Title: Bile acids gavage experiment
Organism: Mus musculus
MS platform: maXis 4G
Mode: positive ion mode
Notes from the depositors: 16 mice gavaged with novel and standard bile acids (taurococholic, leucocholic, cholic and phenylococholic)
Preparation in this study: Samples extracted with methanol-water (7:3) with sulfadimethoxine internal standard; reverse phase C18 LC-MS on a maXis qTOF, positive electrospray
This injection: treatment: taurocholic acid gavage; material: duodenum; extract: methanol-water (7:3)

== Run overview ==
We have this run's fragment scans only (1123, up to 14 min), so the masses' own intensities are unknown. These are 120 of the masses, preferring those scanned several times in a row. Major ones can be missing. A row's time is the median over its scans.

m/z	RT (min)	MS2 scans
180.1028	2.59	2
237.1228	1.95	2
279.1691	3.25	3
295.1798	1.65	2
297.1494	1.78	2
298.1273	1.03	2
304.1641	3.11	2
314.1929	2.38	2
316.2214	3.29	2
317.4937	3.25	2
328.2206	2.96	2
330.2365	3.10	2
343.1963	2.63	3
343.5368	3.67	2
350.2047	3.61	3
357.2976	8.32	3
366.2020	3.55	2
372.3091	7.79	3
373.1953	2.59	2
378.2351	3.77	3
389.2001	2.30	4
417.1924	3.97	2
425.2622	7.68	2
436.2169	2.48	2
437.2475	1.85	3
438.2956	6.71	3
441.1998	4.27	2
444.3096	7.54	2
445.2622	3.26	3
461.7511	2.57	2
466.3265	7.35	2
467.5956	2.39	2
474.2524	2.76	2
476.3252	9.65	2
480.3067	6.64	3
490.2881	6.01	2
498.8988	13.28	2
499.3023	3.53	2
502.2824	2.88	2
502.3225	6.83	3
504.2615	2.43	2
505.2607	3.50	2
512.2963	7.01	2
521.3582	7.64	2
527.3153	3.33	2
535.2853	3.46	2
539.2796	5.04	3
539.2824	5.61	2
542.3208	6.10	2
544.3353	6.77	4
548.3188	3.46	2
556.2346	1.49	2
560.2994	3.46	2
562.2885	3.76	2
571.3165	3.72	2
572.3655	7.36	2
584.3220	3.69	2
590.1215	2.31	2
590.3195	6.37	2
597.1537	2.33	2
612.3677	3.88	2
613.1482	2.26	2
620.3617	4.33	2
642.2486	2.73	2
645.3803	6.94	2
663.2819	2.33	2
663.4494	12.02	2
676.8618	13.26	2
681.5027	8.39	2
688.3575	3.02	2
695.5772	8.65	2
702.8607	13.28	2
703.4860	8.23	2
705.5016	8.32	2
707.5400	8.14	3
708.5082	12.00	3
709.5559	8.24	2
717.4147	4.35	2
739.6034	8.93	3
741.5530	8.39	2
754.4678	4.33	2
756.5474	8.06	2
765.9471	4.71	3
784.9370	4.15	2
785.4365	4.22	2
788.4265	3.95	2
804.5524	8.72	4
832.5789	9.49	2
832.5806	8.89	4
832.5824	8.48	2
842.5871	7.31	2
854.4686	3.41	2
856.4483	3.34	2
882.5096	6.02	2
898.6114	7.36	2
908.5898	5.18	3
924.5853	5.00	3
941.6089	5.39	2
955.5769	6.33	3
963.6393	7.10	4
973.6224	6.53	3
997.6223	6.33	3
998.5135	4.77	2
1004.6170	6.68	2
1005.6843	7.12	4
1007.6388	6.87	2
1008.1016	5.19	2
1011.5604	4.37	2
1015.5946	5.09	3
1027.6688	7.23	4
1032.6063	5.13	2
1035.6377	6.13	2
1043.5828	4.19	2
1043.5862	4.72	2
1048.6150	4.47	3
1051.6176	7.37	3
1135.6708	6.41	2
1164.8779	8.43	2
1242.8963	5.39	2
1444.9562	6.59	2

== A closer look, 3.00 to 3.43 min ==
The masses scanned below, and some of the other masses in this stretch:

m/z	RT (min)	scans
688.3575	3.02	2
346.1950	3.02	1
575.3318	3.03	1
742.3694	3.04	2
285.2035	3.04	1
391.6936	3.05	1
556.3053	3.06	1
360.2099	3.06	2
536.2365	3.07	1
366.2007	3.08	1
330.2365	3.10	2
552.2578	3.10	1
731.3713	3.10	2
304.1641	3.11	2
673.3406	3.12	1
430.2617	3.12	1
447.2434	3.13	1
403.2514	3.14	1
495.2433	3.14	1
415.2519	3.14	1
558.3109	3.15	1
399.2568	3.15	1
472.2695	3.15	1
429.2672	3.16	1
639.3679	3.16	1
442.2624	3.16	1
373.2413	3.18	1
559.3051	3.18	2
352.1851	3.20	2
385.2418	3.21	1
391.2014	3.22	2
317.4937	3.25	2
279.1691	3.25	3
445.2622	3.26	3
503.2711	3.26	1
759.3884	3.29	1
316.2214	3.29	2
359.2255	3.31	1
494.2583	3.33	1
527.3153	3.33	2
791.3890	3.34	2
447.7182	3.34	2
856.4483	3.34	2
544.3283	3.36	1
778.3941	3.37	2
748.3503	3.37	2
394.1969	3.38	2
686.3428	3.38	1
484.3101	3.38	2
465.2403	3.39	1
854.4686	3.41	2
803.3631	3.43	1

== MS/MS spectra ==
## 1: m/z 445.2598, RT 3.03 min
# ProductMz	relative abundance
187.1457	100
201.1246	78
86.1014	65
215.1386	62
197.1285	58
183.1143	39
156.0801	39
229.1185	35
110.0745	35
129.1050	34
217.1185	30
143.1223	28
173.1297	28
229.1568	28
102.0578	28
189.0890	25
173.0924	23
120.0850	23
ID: Formula: undetermined. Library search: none.

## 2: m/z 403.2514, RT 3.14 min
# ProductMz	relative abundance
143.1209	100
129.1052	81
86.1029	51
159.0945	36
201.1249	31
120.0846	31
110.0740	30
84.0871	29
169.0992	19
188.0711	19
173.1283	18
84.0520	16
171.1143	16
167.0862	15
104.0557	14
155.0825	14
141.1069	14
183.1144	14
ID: Ion formula probably C18H35N4O6+. This scan alone may not settle the call. Much of the strong signal is not assigned to this ion.

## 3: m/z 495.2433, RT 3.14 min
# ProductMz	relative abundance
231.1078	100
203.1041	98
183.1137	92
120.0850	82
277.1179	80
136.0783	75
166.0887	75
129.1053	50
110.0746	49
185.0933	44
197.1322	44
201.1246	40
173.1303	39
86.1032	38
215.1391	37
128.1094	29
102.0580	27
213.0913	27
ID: C23H35N4O8+; most likely C23H34N4O8 as [M+H]+. No structure assigned.
Fragment ions: m/z 277.1179 C14H17N2O4+ | m/z 231.1078 C8H15N4O4+ | m/z 215.1391 C10H19N2O3+ | m/z 213.0913 C14H13O2+ | m/z 203.1041 C8H15N2O4+ | m/z 201.1246 C9H17N2O3+ | m/z 197.1322 C15H17+ | m/z 185.0933 C8H13N2O3+ | m/z 183.1137 C9H15N2O2+
Structure candidates for C23H34N4O8 [M+H]+, most likely first: CC(C)C(N)C(=O)NC(C(=O)NC(CCC(=O)O)C(=O)NC(Cc1ccccc1)C(=O)O)C(C)O (in silico): 17% | not listed: 83%

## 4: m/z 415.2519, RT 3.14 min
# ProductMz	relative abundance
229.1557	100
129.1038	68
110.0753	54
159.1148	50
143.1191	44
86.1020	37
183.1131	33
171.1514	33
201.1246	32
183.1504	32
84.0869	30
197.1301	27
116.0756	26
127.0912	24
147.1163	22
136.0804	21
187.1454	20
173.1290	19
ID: Fragments with one fitting formula: 143.1191 C7H15N2O+. Formula: undetermined. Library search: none.

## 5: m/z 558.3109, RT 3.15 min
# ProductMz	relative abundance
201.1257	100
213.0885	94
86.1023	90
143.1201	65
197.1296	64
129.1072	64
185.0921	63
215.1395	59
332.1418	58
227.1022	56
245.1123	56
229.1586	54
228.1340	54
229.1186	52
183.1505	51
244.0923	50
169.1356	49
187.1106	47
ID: Formula: undetermined. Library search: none.

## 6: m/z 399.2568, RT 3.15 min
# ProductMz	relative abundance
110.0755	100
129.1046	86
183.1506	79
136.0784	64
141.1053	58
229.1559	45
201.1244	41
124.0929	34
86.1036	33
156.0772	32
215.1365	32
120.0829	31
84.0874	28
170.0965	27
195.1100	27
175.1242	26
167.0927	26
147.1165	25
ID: Ion formula probably C19H35N4O5+. This scan alone may not settle the call. Much of the strong signal is not assigned to this ion.

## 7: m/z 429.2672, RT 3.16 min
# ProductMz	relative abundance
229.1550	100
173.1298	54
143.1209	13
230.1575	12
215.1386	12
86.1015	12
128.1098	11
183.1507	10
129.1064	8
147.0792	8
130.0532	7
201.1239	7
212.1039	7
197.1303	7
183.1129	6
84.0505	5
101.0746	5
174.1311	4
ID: C20H37N4O6+; most likely C20H36N4O6 as [M+H]+. No structure assigned.
Fragment ions: m/z 229.1550 C11H21N2O3+ | m/z 215.1386 C10H19N2O3+ | m/z 212.1039 C9H14N3O3+ | m/z 201.1239 C9H17N2O3+ | m/z 183.1507 C10H19N2O+ | m/z 183.1129 C9H15N2O2+ | m/z 173.1298 C8H17N2O2+
Structure candidates for C20H36N4O6 [M+H]+, most likely first: CCC(C)C(NC(=O)C1CCCN1C(=O)C(NC(=O)C(N)C(C)O)C(C)C)C(=O)O (in silico): 7% | CC(C)CC(NC(=O)C1CCCN1C(=O)C(NC(=O)C(N)C(C)O)C(C)C)C(=O)O (in silico): 6% | not listed: 87%

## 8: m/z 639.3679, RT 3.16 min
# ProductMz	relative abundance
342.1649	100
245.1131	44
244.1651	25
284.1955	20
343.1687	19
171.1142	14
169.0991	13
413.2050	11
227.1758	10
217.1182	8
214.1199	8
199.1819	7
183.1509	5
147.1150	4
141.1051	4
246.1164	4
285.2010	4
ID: C30H51N6O9+; most likely C30H50N6O9 as [M+H]+. No structure assigned. Class: Polypeptides. This scan alone may not settle the call.
Fragment ions: m/z 413.2050 C18H29N4O7+ | m/z 244.1651 C11H22N3O3+ | m/z 227.1758 C12H23N2O2+ | m/z 217.1182 C9H17N2O4+ | m/z 214.1199 C9H16N3O3+ | m/z 199.1819 C11H23N2O+ | m/z 171.1142 C8H15N2O2+

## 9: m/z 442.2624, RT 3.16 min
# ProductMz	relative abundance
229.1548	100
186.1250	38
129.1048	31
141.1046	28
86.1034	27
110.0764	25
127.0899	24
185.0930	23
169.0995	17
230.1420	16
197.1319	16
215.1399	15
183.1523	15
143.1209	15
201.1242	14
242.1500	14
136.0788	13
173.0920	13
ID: C20H36N5O6+; most likely C20H35N5O6 as [M+H]+. No structure assigned. This scan alone may not settle the call.
Fragment ions: m/z 242.1500 C11H20N3O3+ | m/z 229.1548 C11H21N2O3+ | m/z 215.1399 C10H19N2O3+ | m/z 201.1242 C9H17N2O3+ | m/z 197.1319 C15H17+ | m/z 185.0930 C8H13N2O3+ | m/z 173.0920 C7H13N2O3+
Structure candidates for C20H35N5O6 [M+H]+, most likely first: CCC(C)C(NC(=O)C1CCCN1C(=O)C(NC(=O)C(N)CC(N)=O)C(C)C)C(=O)O (in silico): 9% | CC(C)CC(NC(=O)C1CCCN1C(=O)C(NC(=O)C(N)CC(N)=O)C(C)C)C(=O)O (in silico): 6% | not listed: 85%

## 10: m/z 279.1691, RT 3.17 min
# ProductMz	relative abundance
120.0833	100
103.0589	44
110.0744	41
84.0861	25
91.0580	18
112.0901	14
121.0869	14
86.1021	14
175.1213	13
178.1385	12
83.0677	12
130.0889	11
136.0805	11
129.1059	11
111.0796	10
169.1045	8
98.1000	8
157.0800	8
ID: Composition C15H23N2O3+; not identified further. Much of the strong signal is not assigned to this ion.

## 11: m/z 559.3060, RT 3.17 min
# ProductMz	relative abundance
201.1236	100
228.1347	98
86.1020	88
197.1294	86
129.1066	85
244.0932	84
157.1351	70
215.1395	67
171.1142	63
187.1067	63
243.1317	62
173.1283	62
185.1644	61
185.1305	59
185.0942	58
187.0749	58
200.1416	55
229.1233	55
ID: Ion formula probably C24H43N6O9+. This scan alone may not settle the call.
Fragment ions: m/z 244.0932 C9H14N3O5+ | m/z 243.1317 C6H19N4O6+ | m/z 229.1233 C15H17O2+ | m/z 228.1347 C10H18N3O3+ | m/z 215.1395 C10H19N2O3+ | m/z 201.1236 C9H17N2O3+ | m/z 197.1294 C10H17N2O2+ | m/z 187.0749 C12H11O2+ | m/z 185.1644 C10H21N2O+ | m/z 185.0942 C11H11N3+• | m/z 173.1283 C8H17N2O2+ | m/z 171.1142 C8H15N2O2+

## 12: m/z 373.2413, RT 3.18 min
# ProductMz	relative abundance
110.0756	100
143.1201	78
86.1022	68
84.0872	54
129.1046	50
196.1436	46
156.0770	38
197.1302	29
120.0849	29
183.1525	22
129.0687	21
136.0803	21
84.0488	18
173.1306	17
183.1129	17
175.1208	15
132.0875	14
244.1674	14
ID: Composition C17H33N4O5+; not identified further. This scan alone may not settle the call. Much of the strong signal is not assigned to this ion.

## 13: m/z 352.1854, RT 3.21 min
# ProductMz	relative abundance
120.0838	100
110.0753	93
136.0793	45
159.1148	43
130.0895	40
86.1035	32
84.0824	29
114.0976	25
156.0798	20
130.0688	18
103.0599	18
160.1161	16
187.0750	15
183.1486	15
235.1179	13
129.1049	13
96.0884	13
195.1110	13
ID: Ion formula probably C17H26N3O5+. Much of the strong signal is not assigned to this ion.

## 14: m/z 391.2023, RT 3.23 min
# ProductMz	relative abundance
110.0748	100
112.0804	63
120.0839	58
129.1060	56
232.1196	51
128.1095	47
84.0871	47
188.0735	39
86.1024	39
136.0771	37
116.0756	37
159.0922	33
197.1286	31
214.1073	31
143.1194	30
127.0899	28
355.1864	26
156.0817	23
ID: Fragments with one fitting formula: 156.0817 C11H10N+. Formula: undetermined. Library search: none.

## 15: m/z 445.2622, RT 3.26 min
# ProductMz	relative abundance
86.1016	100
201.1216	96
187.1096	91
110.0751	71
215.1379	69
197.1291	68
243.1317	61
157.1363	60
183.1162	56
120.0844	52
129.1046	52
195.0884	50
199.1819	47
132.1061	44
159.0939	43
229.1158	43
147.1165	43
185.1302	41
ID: Ion formula probably C20H37N4O7+. This scan alone may not settle the call.

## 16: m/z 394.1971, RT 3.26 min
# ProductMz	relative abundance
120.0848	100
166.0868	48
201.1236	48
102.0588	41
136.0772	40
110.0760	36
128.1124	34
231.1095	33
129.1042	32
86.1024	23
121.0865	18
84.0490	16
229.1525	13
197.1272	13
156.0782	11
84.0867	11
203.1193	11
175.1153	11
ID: Ion formula probably C19H28N3O6+. Much of the strong signal is not assigned to this ion.

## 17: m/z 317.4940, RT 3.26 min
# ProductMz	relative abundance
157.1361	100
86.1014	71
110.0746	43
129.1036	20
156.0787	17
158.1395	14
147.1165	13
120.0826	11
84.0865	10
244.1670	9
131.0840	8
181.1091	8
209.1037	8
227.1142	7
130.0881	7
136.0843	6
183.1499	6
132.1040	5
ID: Formula: undetermined. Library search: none.

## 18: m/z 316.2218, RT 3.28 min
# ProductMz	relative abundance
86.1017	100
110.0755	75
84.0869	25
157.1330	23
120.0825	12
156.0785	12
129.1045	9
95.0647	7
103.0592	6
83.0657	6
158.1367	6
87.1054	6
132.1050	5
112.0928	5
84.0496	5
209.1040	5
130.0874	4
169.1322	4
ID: Ion formula probably C15H30N3O4+. This scan alone may not settle the call. Much of the strong signal is not assigned to this ion.

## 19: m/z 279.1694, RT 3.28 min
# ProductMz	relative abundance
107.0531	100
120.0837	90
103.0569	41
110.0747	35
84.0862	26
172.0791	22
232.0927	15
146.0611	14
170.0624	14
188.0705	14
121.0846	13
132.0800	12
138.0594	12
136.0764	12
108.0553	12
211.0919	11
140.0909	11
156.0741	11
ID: Ion formula probably C15H23N2O3+. Much of the strong signal is not assigned to this ion.

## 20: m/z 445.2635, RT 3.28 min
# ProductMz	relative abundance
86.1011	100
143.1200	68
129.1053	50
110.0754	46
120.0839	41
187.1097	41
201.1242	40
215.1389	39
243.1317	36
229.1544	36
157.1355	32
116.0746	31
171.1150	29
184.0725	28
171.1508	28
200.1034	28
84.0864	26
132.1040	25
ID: Ion formula probably C20H37N4O7+. This scan alone may not settle the call.

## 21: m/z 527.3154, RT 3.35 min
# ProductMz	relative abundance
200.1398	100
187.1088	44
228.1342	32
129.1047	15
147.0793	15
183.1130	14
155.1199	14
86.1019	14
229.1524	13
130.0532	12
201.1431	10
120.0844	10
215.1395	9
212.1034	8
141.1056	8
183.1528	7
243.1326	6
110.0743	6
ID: Ion formula probably C24H43N6O7+.
Fragment ions: m/z 228.1342 C10H18N3O3+ | m/z 215.1395 C10H19N2O3+ | m/z 212.1034 C9H14N3O3+ | m/z 200.1398 C9H18N3O2+ | m/z 187.1088 C8H15N2O3+ | m/z 183.1130 C9H15N2O2+ | m/z 147.0793 C8H9N3+• | m/z 130.0532 C8H6N2+•

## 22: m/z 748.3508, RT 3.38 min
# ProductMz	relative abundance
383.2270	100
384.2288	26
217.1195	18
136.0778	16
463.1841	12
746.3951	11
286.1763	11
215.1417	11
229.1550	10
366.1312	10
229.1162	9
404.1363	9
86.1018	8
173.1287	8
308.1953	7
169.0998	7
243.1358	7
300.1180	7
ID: Formula only (level 4): C38H44F3N9O4, [M+H]+.
Fragment ions: m/z 173.1287 C8H17N2O2+ | m/z 136.0778 C5H11FNO2+

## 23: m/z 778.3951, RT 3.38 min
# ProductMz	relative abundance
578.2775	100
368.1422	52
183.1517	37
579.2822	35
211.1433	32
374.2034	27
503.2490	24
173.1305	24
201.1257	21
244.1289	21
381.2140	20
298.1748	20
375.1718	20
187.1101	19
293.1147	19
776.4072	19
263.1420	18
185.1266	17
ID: Ion formula probably C36H56N7O12+.
Fragment ions: m/z 244.1289 C10H18N3O4+ | m/z 201.1257 C12H15N3+• | m/z 187.1101 C11H13N3+•
Structure candidates for C36H55N7O12 [M+H]+, most likely first: CCC(C)C(NC(=O)C1CCCN1C(=O)C(NC(=O)C(N)C(C)O)C(C)C)C(=O)NC(Cc1ccc(O)cc1)C(=O)NC(CCC(=O)O)C(=O)NCC(=O)O: 23% | not listed: 77%

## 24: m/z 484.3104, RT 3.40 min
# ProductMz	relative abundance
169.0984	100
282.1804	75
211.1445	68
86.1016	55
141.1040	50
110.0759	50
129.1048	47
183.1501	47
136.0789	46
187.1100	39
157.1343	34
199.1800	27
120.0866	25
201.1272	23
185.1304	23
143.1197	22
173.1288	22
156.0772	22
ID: C23H42N5O6+; most likely C23H41N5O6 as [M+H]+. No structure assigned. Class: Polypeptides. This scan alone may not settle the call.
Fragment ions: m/z 282.1804 C14H24N3O3+ | m/z 211.1445 C11H19N2O2+ | m/z 201.1272 C14H17O+ | m/z 199.1800 C11H23N2O+ | m/z 187.1100 C11H13N3+• | m/z 183.1501 C10H19N2O+ | m/z 173.1288 C8H17N2O2+ | m/z 169.0984 C8H13N2O2+ | m/z 157.1343 C8H17N2O+ | m/z 156.0772 C6H10N3O2+

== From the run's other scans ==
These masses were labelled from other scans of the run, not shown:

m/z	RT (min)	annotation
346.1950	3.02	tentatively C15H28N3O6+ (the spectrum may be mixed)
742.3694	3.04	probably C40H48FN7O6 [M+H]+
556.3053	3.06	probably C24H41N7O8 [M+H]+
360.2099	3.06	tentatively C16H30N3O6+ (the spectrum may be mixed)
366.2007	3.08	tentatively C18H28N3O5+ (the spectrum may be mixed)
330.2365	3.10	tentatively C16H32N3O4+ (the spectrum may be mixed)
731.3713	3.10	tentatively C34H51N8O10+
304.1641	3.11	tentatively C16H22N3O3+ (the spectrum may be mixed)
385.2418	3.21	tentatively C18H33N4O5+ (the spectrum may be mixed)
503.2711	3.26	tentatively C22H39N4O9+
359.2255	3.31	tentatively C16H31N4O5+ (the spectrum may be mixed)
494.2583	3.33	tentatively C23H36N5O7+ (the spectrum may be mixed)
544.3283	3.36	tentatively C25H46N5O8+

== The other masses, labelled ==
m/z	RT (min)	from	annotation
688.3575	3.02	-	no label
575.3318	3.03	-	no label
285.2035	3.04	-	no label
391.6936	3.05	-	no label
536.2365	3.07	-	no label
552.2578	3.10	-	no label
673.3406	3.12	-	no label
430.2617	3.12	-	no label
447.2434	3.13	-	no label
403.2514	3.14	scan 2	tentatively C18H35N4O6+ (the spectrum may be mixed)
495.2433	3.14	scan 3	probably C23H34N4O8 [M+H]+
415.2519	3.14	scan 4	no label
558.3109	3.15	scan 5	no label
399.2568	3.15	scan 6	tentatively C19H35N4O5+ (the spectrum may be mixed)
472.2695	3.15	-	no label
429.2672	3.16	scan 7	probably C20H36N4O6 [M+H]+
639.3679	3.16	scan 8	probably C30H50N6O9 [M+H]+
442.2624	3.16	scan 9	probably C20H35N5O6 [M+H]+
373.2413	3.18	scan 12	probably C17H33N4O5+ (the spectrum may be mixed)
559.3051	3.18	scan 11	tentatively C24H43N6O9+
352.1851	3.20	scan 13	tentatively C17H26N3O5+ (the spectrum may be mixed)
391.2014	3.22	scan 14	no label
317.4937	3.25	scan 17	no label
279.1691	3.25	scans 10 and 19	probably C15H23N2O3+ (the spectrum may be mixed)
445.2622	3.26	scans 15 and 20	tentatively C20H37N4O7+
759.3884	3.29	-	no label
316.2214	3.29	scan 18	tentatively C15H30N3O4+ (the spectrum may be mixed)
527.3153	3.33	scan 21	tentatively C24H43N6O7+
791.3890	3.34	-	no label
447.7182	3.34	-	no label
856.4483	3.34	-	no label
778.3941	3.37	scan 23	tentatively C36H56N7O12+
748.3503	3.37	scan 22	probably C38H44F3N9O4 [M+H]+
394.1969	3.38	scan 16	tentatively C19H28N3O6+ (the spectrum may be mixed)
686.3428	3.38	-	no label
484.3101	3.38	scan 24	probably C23H41N5O6 [M+H]+
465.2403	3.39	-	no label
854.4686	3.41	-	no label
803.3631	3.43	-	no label